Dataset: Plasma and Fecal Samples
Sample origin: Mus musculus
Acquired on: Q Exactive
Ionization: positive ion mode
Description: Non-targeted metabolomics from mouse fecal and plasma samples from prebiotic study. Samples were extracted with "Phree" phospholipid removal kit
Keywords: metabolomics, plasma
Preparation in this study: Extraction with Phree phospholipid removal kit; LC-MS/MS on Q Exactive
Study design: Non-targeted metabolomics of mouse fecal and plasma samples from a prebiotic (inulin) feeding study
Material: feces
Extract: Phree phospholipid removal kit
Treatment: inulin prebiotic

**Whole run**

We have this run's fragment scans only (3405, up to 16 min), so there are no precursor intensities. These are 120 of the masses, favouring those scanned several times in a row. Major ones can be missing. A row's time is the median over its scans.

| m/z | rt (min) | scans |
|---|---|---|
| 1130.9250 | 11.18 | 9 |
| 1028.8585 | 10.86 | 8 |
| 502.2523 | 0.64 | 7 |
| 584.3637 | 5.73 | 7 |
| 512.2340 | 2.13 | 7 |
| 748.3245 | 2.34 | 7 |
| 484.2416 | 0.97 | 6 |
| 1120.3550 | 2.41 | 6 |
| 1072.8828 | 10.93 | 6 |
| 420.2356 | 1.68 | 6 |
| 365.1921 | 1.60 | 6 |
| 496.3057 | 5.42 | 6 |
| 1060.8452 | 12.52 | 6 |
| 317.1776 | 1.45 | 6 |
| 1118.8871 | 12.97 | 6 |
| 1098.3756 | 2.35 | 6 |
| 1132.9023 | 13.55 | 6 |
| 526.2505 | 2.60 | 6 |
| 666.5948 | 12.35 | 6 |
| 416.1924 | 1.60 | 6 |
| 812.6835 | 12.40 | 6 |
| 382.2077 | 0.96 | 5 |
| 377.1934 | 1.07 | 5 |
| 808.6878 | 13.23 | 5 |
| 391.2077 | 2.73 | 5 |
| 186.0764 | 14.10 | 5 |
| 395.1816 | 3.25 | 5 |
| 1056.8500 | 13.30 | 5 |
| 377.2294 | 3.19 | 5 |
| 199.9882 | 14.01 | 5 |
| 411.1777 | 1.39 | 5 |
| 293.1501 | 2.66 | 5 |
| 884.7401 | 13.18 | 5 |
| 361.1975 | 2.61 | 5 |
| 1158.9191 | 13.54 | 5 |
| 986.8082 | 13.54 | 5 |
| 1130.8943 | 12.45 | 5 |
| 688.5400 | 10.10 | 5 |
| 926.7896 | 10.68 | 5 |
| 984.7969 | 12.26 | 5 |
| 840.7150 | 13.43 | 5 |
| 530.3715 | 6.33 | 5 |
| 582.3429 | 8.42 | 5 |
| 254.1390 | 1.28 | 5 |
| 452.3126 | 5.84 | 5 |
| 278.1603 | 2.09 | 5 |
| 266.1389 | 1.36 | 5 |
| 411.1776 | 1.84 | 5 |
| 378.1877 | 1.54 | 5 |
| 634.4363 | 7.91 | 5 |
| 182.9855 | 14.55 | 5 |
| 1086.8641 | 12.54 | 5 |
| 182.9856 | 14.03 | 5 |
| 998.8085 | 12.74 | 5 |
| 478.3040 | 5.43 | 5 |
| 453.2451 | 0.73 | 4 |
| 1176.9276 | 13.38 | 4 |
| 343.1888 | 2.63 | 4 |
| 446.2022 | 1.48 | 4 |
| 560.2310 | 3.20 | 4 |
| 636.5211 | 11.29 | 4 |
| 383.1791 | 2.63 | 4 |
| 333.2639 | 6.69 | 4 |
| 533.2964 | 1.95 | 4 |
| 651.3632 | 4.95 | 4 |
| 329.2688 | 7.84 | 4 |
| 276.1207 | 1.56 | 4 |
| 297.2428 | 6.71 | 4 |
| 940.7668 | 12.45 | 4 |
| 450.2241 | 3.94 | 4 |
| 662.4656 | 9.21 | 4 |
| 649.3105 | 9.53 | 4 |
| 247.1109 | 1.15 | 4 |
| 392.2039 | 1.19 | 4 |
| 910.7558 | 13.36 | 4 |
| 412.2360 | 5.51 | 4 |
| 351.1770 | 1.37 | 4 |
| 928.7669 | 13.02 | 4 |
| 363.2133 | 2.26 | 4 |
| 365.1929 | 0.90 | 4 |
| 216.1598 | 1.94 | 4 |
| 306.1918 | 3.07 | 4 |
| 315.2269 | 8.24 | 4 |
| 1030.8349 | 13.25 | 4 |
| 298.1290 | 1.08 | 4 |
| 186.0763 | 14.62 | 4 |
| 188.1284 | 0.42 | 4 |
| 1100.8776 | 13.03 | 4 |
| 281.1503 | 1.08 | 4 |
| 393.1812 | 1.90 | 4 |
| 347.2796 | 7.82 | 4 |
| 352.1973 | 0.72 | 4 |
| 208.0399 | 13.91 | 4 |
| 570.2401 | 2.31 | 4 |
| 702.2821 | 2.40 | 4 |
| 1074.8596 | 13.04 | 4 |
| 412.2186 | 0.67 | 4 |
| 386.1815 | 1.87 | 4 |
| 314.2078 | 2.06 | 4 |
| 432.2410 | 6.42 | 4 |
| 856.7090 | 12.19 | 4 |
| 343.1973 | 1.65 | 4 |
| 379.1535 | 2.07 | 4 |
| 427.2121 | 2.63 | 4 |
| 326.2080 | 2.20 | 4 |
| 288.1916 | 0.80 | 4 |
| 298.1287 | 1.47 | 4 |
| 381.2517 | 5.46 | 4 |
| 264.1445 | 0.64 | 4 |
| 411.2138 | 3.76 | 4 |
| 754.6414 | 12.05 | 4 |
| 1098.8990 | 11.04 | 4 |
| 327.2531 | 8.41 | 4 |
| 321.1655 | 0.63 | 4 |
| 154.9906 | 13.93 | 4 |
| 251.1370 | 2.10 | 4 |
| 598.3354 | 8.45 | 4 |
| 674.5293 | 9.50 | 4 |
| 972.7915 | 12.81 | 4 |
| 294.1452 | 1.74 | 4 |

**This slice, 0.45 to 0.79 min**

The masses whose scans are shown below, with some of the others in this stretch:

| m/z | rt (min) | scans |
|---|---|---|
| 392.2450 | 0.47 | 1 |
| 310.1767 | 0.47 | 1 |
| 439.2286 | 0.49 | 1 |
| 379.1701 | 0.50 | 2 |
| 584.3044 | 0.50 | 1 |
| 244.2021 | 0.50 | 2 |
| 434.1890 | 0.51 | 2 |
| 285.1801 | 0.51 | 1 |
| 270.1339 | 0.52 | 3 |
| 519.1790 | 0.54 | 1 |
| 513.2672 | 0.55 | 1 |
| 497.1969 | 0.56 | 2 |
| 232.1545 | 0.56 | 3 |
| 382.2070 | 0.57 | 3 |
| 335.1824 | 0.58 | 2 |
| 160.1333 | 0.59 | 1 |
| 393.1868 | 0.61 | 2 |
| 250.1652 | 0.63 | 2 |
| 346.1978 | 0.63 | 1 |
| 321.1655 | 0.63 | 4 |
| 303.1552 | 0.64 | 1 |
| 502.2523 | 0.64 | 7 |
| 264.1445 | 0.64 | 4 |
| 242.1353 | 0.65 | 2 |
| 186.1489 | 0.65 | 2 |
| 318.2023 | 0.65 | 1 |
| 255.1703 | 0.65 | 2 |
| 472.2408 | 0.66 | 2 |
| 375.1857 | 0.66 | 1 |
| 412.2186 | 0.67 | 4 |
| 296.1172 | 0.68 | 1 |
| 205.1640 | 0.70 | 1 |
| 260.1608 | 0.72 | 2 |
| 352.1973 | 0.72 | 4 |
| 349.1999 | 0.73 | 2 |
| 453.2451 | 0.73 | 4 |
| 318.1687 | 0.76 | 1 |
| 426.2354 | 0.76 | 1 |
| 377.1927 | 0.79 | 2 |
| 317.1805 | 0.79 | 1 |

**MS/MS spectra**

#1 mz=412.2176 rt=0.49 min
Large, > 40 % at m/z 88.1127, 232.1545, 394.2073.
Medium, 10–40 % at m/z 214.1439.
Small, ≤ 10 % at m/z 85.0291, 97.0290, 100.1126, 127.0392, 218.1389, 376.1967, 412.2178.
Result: Ion formula probably C17H34NO10+. (p = 0.82). Class: Organooxygen compounds.
Peaks: m/z 85.0291 C4H5O2+; m/z 88.1127 C5H14N+; m/z 97.0290 C5H5O2+; m/z 100.1126 C6H14N+; m/z 127.0392 C6H7O3+; m/z 214.1439 C11H20NO3+ loss of C6H14O7; m/z 218.1389 C10H20NO4+ loss of C7H14O6; m/z 232.1545 C11H22NO4+ loss of C6H12O6; m/z 376.1967 C17H30NO8+ loss of 2 H2O; m/z 394.2073 C17H32NO9+ loss of H2O; m/z 412.2178 C17H34NO10+ precursor

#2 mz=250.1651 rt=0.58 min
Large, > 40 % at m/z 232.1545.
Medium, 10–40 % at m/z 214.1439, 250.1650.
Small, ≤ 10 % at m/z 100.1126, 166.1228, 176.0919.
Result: The ion is C11H24NO5+. (p = 1.00). Class: Organooxygen compounds.
Peaks: m/z 100.1126 C6H14N+ loss of C5H10O5; m/z 166.1228 C10H16NO+; m/z 176.0919 C7H14NO4+ loss of C4H10O; m/z 214.1439 C11H20NO3+ loss of 2 H2O; m/z 232.1545 C11H22NO4+ loss of H2O; m/z 250.1650 C11H24NO5+ precursor

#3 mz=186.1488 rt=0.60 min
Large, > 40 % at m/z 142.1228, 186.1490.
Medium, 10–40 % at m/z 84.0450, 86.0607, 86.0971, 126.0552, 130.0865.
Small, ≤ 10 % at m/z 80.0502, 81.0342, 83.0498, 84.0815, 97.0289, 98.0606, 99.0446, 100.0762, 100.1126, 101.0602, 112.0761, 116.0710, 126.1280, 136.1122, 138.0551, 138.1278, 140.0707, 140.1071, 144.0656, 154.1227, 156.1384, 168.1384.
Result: The ion is C10H20NO2+. (p = 0.97).
Peaks: m/z 80.0502 C5H6N+; m/z 81.0342 C5H5O+; m/z 83.0498 C5H7O+ loss of C5H13NO; m/z 84.0450 C4H6NO+ loss of C6H14O; m/z 84.0815 C5H10N+ loss of C5H10O2; m/z 86.0607 C4H8NO+ loss of C6H12O; m/z 86.0971 C5H12N+ loss of C5H8O2; m/z 97.0289 C5H5O2+; m/z 98.0606 C5H8NO+ loss of C5H12O; m/z 99.0446 C5H7O2+ loss of C5H13N; m/z 100.0762 C5H10NO+ loss of C5H10O; m/z 100.1126 C6H14N+ loss of C4H6O2; m/z 101.0602 C5H9O2+ loss of C5H11N; m/z 112.0761 C6H10NO+ loss of C4H10O; m/z 116.0710 C5H10NO2+ loss of C5H10; m/z 126.1280 C8H16N+ loss of C2H4O2; m/z 130.0865 C6H12NO2+ loss of C4H8; m/z 136.1122 C9H14N+; m/z 138.1278 C9H16N+ loss of CH4O2; m/z 140.1071 C8H14NO+ loss of C2H6O; m/z 142.1228 C8H16NO+ loss of C2H4O; m/z 154.1227 C9H16NO+ loss of CH4O; m/z 156.1384 C9H18NO+ loss of CH2O; m/z 168.1384 C10H18NO+ loss of H2O; m/z 186.1490 C10H20NO2+ precursor

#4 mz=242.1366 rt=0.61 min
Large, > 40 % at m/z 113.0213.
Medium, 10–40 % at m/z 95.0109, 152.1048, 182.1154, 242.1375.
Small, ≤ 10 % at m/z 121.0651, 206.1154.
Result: Ion C10H21NNaO4+, likely [M+Na]+ of C10H21NO4; structure open. (p = 0.87).
Peaks: m/z 95.0109 C3H4NaO2+ loss of C7H17NO2; m/z 113.0213 C3H6NaO3+ loss of C7H15NO; m/z 121.0651 C8H9O+; m/z 152.1048 C7H15NNaO+ loss of C3H6O3; m/z 182.1154 C8H17NNaO2+ loss of C2H4O2; m/z 242.1375 C10H21NNaO4+ precursor

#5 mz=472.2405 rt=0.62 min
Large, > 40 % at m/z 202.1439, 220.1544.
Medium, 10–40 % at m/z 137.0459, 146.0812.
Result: Low-mass fragments fit 146.0812 C6H12NO3+. No formula scored well. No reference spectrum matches.

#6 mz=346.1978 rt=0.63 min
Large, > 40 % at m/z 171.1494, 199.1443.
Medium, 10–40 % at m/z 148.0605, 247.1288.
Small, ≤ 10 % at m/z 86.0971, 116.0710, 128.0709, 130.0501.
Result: [M+H]+ of C15H27N3O6; a weak lead is Val-Val-Glu, CC(C)C(N)C(=O)NC(C(=O)NC(CCC(=O)O)C(=O)O)C(C)C or something close to it. (p = 0.53). Class: Polypeptides.
Peaks: m/z 86.0971 C5H12N+; m/z 116.0710 C5H10NO2+; m/z 128.0709 C6H10NO2+; m/z 130.0501 C5H8NO3+; m/z 148.0605 C5H10NO4+ loss of C10H18N2O2; m/z 171.1494 C9H19N2O+ loss of C6H9NO5; m/z 199.1443 C10H19N2O2+ loss of C5H9NO4; m/z 247.1288 C10H19N2O5+ loss of C5H9NO

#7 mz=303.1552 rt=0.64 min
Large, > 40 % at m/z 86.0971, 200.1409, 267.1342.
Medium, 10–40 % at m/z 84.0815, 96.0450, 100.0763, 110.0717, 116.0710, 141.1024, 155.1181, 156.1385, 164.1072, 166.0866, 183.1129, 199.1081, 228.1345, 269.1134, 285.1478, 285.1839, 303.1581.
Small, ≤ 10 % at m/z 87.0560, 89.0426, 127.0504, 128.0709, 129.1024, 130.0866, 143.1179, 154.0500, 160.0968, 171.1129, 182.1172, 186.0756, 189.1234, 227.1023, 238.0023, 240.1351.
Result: Ion formula probably C13H23N2O6+. (p = 0.71).
Peaks: m/z 84.0815 C5H10N+; m/z 86.0971 C5H12N+; m/z 87.0560 C3H7N2O+; m/z 96.0450 C5H6NO+; m/z 100.0763 C5H10NO+; m/z 116.0710 C5H10NO2+ loss of C8H13NO4; m/z 127.0504 C5H7N2O2+ loss of C8H16O4; m/z 128.0709 C6H10NO2+ loss of C7H13NO4; m/z 129.1024 C6H13N2O+ loss of C7H10O5; m/z 130.0866 C6H12NO2+ loss of C7H11NO4; m/z 141.1024 C7H13N2O+ loss of C6H10O5; m/z 143.1179 C7H15N2O+ loss of C6H8O5; m/z 154.0500 C7H8NO3+ loss of C6H15NO3; m/z 155.1181 C8H15N2O+ loss of C5H8O5; m/z 156.1385 C9H18NO+ loss of C4H5NO5; m/z 160.0968 C7H14NO3+ loss of C6H9NO3; m/z 164.1072 C10H14NO+ loss of C3H9NO5; m/z 166.0866 C9H12NO2+ loss of C4H11NO4; m/z 171.1129 C8H15N2O2+ loss of C5H8O4; m/z 182.1172 C10H16NO2+ loss of C3H7NO4; m/z 183.1129 C9H15N2O2+ loss of C4H8O4; m/z 186.0756 C8H12NO4+ loss of C5H11NO2; m/z 189.1234 C8H17N2O3+ loss of C5H6O3; m/z 199.1081 C9H15N2O3+ loss of C4H8O3; m/z 227.1023 C10H15N2O4+ loss of C3H8O2; m/z 267.1342 C13H19N2O4+ loss of 2 H2O; m/z 269.1134 C12H17N2O5+; m/z 303.1581 C13H23N2O6+ precursor

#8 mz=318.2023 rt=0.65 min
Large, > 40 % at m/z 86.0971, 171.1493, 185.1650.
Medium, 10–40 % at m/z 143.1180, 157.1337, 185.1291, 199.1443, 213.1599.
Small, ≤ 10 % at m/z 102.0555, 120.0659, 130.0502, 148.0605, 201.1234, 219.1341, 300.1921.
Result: Ion C14H28N3O5+, likely [M+H]+ of C14H27N3O5; structure open. (p = 0.99).
Peaks: m/z 86.0971 C5H12N+; m/z 102.0555 C4H8NO2+; m/z 120.0659 C4H10NO3+ loss of C10H18N2O2; m/z 130.0502 C5H8NO3+ loss of C9H20N2O2; m/z 143.1180 C7H15N2O+ loss of C7H13NO4; m/z 148.0605 C5H10NO4+ loss of C9H18N2O; m/z 157.1337 C8H17N2O+ loss of C6H11NO4; m/z 171.1493 C9H19N2O+ loss of C5H9NO4; m/z 185.1291 C9H17N2O2+ loss of C5H11NO3; m/z 185.1650 C10H21N2O+ loss of C4H7NO4; m/z 199.1443 C10H19N2O2+ loss of C4H9NO3; m/z 201.1234 C9H17N2O3+ loss of C5H11NO2; m/z 213.1599 C11H21N2O2+ loss of C3H7NO3; m/z 219.1341 C9H19N2O4+ loss of C5H9NO; m/z 300.1921 C14H26N3O4+ loss of H2O

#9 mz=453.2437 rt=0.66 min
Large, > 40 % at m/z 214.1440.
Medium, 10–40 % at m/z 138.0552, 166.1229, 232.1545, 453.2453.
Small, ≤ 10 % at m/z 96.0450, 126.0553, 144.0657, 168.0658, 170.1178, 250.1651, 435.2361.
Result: Ion formula probably C19H37N2O10+. This ion alone may not settle the call. (p = 0.73).
Peaks: m/z 96.0450 C5H6NO+; m/z 126.0553 C6H8NO2+; m/z 138.0552 C7H8NO2+; m/z 144.0657 C6H10NO3+; m/z 166.1229 C10H16NO+; m/z 168.0658 C8H10NO3+; m/z 170.1178 C9H16NO2+; m/z 214.1440 C11H20NO3+; m/z 232.1545 C11H22NO4+; m/z 250.1651 C11H24NO5+; m/z 435.2361 C19H35N2O9+ loss of H2O; m/z 453.2453 C19H37N2O10+ precursor

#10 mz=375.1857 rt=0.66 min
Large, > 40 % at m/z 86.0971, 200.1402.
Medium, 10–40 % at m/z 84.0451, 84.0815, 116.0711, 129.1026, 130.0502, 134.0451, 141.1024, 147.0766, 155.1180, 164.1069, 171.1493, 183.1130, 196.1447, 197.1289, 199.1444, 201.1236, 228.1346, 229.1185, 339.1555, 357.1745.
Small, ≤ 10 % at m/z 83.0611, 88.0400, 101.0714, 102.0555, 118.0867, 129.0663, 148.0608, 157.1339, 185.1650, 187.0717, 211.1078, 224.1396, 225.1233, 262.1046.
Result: Ion C15H27N4O7+, likely [M+H]+ of C15H26N4O7; structure open. (p = 0.97).
Peaks: m/z 83.0611 C4H7N2+; m/z 84.0451 C4H6NO+; m/z 84.0815 C5H10N+; m/z 86.0971 C5H12N+; m/z 88.0400 C3H6NO2+; m/z 101.0714 C4H9N2O+; m/z 102.0555 C4H8NO2+; m/z 116.0711 C5H10NO2+; m/z 118.0867 C5H12NO2+; m/z 129.0663 C5H9N2O2+; m/z 129.1026 C6H13N2O+; m/z 130.0502 C5H8NO3+; m/z 134.0451 C4H8NO4+; m/z 141.1024 C7H13N2O+; m/z 147.0766 C5H11N2O3+; m/z 148.0608 C5H10NO4+; m/z 155.1180 C8H15N2O+; m/z 157.1339 C8H17N2O+; m/z 164.1069 C10H14NO+; m/z 171.1493 C9H19N2O+; m/z 183.1130 C9H15N2O2+ loss of C6H12N2O5; m/z 185.1650 C10H21N2O+ loss of C5H6N2O6; m/z 187.0717 C7H11N2O4+ loss of C8H16N2O3; m/z 196.1447 C10H18N3O+ loss of C5H9NO6; m/z 197.1289 C10H17N2O2+ loss of C5H10N2O5; m/z 199.1444 C10H19N2O2+ loss of C5H8N2O5; m/z 200.1402 C9H18N3O2+ loss of C6H9NO5; m/z 201.1236 C9H17N2O3+ loss of C6H10N2O4; m/z 211.1078 C10H15N2O3+ loss of C5H12N2O4; m/z 224.1396 C11H18N3O2+ loss of C4H9NO5; m/z 225.1233 C11H17N2O3+ loss of C4H10N2O4; m/z 228.1346 C10H18N3O3+ loss of C5H9NO4; m/z 229.1185 C10H17N2O4+ loss of C5H10N2O3; m/z 262.1046 C9H16N3O6+ loss of C6H11NO

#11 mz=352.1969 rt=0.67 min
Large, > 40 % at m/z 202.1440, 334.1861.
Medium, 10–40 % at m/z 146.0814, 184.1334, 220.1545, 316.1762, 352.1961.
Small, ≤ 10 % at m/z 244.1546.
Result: Ion C15H30NO8+, likely [M+H]+ of C15H29NO8; structure open. (p = 0.96).
Peaks: m/z 146.0814 C6H12NO3+; m/z 184.1334 C10H18NO2+ loss of C5H12O6; m/z 202.1440 C10H20NO3+ loss of C5H10O5; m/z 220.1545 C10H22NO4+ loss of C5H8O4; m/z 244.1546 C12H22NO4+ loss of C3H8O4; m/z 316.1762 C15H26NO6+ loss of 2 H2O; m/z 334.1861 C15H28NO7+ loss of H2O; m/z 352.1961 C15H30NO8+ precursor

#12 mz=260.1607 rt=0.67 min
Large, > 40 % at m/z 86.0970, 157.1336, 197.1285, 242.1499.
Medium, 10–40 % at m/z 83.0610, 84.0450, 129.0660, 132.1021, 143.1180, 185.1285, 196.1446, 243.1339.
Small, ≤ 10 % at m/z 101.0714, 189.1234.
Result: Ion C11H22N3O4+, likely [M+H]+ of C11H21N3O4; structure open. (p = 0.98). Class: Carboxylic acids and derivatives.
Peaks: m/z 83.0610 C4H7N2+ loss of C7H15NO4; m/z 84.0450 C4H6NO+ loss of C7H16N2O3; m/z 86.0970 C5H12N+ loss of C6H10N2O4; m/z 101.0714 C4H9N2O+ loss of C7H13NO3; m/z 129.0660 C5H9N2O2+ loss of C6H13NO2; m/z 132.1021 C6H14NO2+ loss of C5H8N2O2; m/z 143.1180 C7H15N2O+ loss of C4H7NO3; m/z 157.1336 C8H17N2O+ loss of C3H5NO3; m/z 185.1285 C9H17N2O2+ loss of C2H5NO2; m/z 189.1234 C8H17N2O3+ loss of C3H5NO; m/z 196.1446 C10H18N3O+ loss of CH2O2 + H2O; m/z 197.1285 C10H17N2O2+ loss of CH5NO2; m/z 242.1499 C11H20N3O3+ loss of H2O; m/z 243.1339 C11H19N2O4+ loss of NH3
Ranked candidates for C11H21N3O4 [M+H]+: 0.10 Gln-Ile, CCC(C)C(NC(=O)C(N)CCC(N)=O)C(=O)O; 0.06 Gln-Leu, CC(C)CC(NC(=O)C(N)CCC(N)=O)C(=O)O; 0.84 none of these

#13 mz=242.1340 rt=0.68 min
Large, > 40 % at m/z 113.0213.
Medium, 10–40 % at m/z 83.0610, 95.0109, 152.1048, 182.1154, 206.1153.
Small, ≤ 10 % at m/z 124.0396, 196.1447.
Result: Ion formula probably C10H21NNaO4+. (p = 0.86).
Peaks: m/z 95.0109 C3H4NaO2+ loss of C7H17NO2; m/z 113.0213 C3H6NaO3+ loss of C7H15NO; m/z 152.1048 C7H15NNaO+ loss of C3H6O3; m/z 182.1154 C8H17NNaO2+ loss of C2H4O2

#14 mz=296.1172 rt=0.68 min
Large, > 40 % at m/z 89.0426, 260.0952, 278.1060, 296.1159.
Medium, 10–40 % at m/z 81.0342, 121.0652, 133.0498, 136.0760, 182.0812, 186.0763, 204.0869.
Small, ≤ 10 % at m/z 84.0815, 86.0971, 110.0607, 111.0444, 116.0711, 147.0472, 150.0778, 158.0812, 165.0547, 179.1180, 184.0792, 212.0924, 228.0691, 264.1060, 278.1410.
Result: Precursor loses H2O to 278.1060. Low-mass fragments fit 136.0760 C8H10NO+, 121.0652 C8H9O+, 111.0444 C6H7O2+, 110.0607 C6H8NO+, 86.0971 C5H12N+, 84.0815 C5H10N+, 81.0342 C5H5O+. Commonly read as 136.0760 (tyrosine immonium), though other structures fit. Formula candidates: C11H22NO6S+, score 0.14. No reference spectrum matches.

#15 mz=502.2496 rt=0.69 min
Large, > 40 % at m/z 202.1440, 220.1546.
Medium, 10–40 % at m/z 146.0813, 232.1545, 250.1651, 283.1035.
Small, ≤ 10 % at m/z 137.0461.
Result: Formula candidates: C20H40NO13+, score 0.83. Top candidate: [M+NH4]+ of C20H36O13. If C20H40NO13+: fragment formulas: 283.1035 C10H19O9+, 250.1651 C11H24NO5+, 232.1545 C11H22NO4+, 220.1546 C10H22NO4+, 202.1440 C10H20NO3+. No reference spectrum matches.

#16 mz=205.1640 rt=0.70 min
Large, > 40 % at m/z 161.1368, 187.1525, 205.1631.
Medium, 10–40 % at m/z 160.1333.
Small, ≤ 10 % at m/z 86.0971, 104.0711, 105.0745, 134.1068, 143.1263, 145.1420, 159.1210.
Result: Ion formula probably C10H22NO3+. The selected precursor is its M+1 isotope peak.

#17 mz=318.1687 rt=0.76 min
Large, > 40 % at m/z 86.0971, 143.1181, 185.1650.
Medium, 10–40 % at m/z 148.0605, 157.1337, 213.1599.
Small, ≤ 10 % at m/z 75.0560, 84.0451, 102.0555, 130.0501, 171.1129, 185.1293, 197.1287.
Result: Low-mass fragments fit 130.0501 C5H8NO3+, 86.0971 C5H12N+, 84.0451 C4H6NO+. Commonly read as 86.0971 (leucine or isoleucine immonium), though other structures fit. No formula scored well. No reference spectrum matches.

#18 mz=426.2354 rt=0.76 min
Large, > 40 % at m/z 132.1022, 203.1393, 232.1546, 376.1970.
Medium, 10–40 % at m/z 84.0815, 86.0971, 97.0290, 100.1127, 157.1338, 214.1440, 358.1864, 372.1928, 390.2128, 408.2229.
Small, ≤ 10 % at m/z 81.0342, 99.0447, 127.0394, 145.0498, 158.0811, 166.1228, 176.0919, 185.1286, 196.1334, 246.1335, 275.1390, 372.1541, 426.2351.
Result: Low-mass fragments fit 157.1338 C8H17N2O+, 132.1022 C6H14NO2+, 127.0394 C6H7O3+, 100.1127 C6H14N+, 99.0447 C5H7O2+, 97.0290 C5H5O2+, 86.0971 C5H12N+, 84.0815 C5H10N+, 81.0342 C5H5O+. Commonly read as 86.0971 (leucine or isoleucine immonium), though other structures fit. Formula candidates: C19H32N5O6+, score 0.40. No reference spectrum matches.

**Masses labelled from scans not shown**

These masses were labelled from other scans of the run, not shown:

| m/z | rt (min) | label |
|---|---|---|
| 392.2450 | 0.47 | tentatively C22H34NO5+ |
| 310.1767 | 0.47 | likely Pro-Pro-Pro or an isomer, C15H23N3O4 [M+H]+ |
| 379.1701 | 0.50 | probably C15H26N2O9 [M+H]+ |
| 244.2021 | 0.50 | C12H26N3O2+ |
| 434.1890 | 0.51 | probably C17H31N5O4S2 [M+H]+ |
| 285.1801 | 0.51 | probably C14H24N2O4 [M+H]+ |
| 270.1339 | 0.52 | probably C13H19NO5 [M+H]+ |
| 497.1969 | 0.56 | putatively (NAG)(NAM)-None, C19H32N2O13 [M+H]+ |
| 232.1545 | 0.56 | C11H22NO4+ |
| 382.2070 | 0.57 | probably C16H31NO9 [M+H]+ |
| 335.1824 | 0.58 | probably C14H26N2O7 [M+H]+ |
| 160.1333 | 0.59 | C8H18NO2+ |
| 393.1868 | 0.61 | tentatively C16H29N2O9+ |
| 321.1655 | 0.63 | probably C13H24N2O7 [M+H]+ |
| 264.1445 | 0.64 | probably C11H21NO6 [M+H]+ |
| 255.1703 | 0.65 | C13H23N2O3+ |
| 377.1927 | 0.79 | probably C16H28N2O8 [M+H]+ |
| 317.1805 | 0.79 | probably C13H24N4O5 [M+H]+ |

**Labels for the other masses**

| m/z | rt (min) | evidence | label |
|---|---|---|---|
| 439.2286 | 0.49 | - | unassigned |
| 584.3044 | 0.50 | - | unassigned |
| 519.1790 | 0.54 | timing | probably [M+Na]+ of the molecule that gives 497.1969 (putatively (NAG)(NAM)-None) |
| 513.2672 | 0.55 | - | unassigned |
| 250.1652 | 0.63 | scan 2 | C11H24NO5+ |
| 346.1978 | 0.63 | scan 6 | tentatively Val-Val-Glu or an isomer, C15H27N3O6 [M+H]+ |
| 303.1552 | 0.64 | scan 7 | tentatively C13H23N2O6+ |
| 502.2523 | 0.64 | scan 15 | unassigned |
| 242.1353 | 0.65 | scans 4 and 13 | probably C10H21NO4 [M+Na]+ |
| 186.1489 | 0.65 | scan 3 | C10H20NO2+ |
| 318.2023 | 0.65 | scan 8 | probably C14H27N3O5 [M+H]+ |
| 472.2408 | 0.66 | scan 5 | unassigned |
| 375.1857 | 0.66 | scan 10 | probably C15H26N4O7 [M+H]+ |
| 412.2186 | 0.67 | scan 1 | tentatively C17H34NO10+ |
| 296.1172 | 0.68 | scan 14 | unassigned |
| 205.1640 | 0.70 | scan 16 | perhaps an isotope peak of C10H22NO3+ |
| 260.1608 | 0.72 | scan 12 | probably C11H21N3O4 [M+H]+ |
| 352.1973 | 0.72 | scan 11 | probably C15H29NO8 [M+H]+ |
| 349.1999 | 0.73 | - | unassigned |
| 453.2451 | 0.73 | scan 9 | tentatively C19H37N2O10+ |
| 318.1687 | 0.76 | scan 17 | unassigned |
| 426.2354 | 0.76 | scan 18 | unassigned |

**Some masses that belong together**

- At 0.56 min, 2 masses probably come from one molecule, putatively (NAG)(NAM)-None (C19H32N2O13): 497.1969 [M+H]+ and 519.1790 [M+Na]+.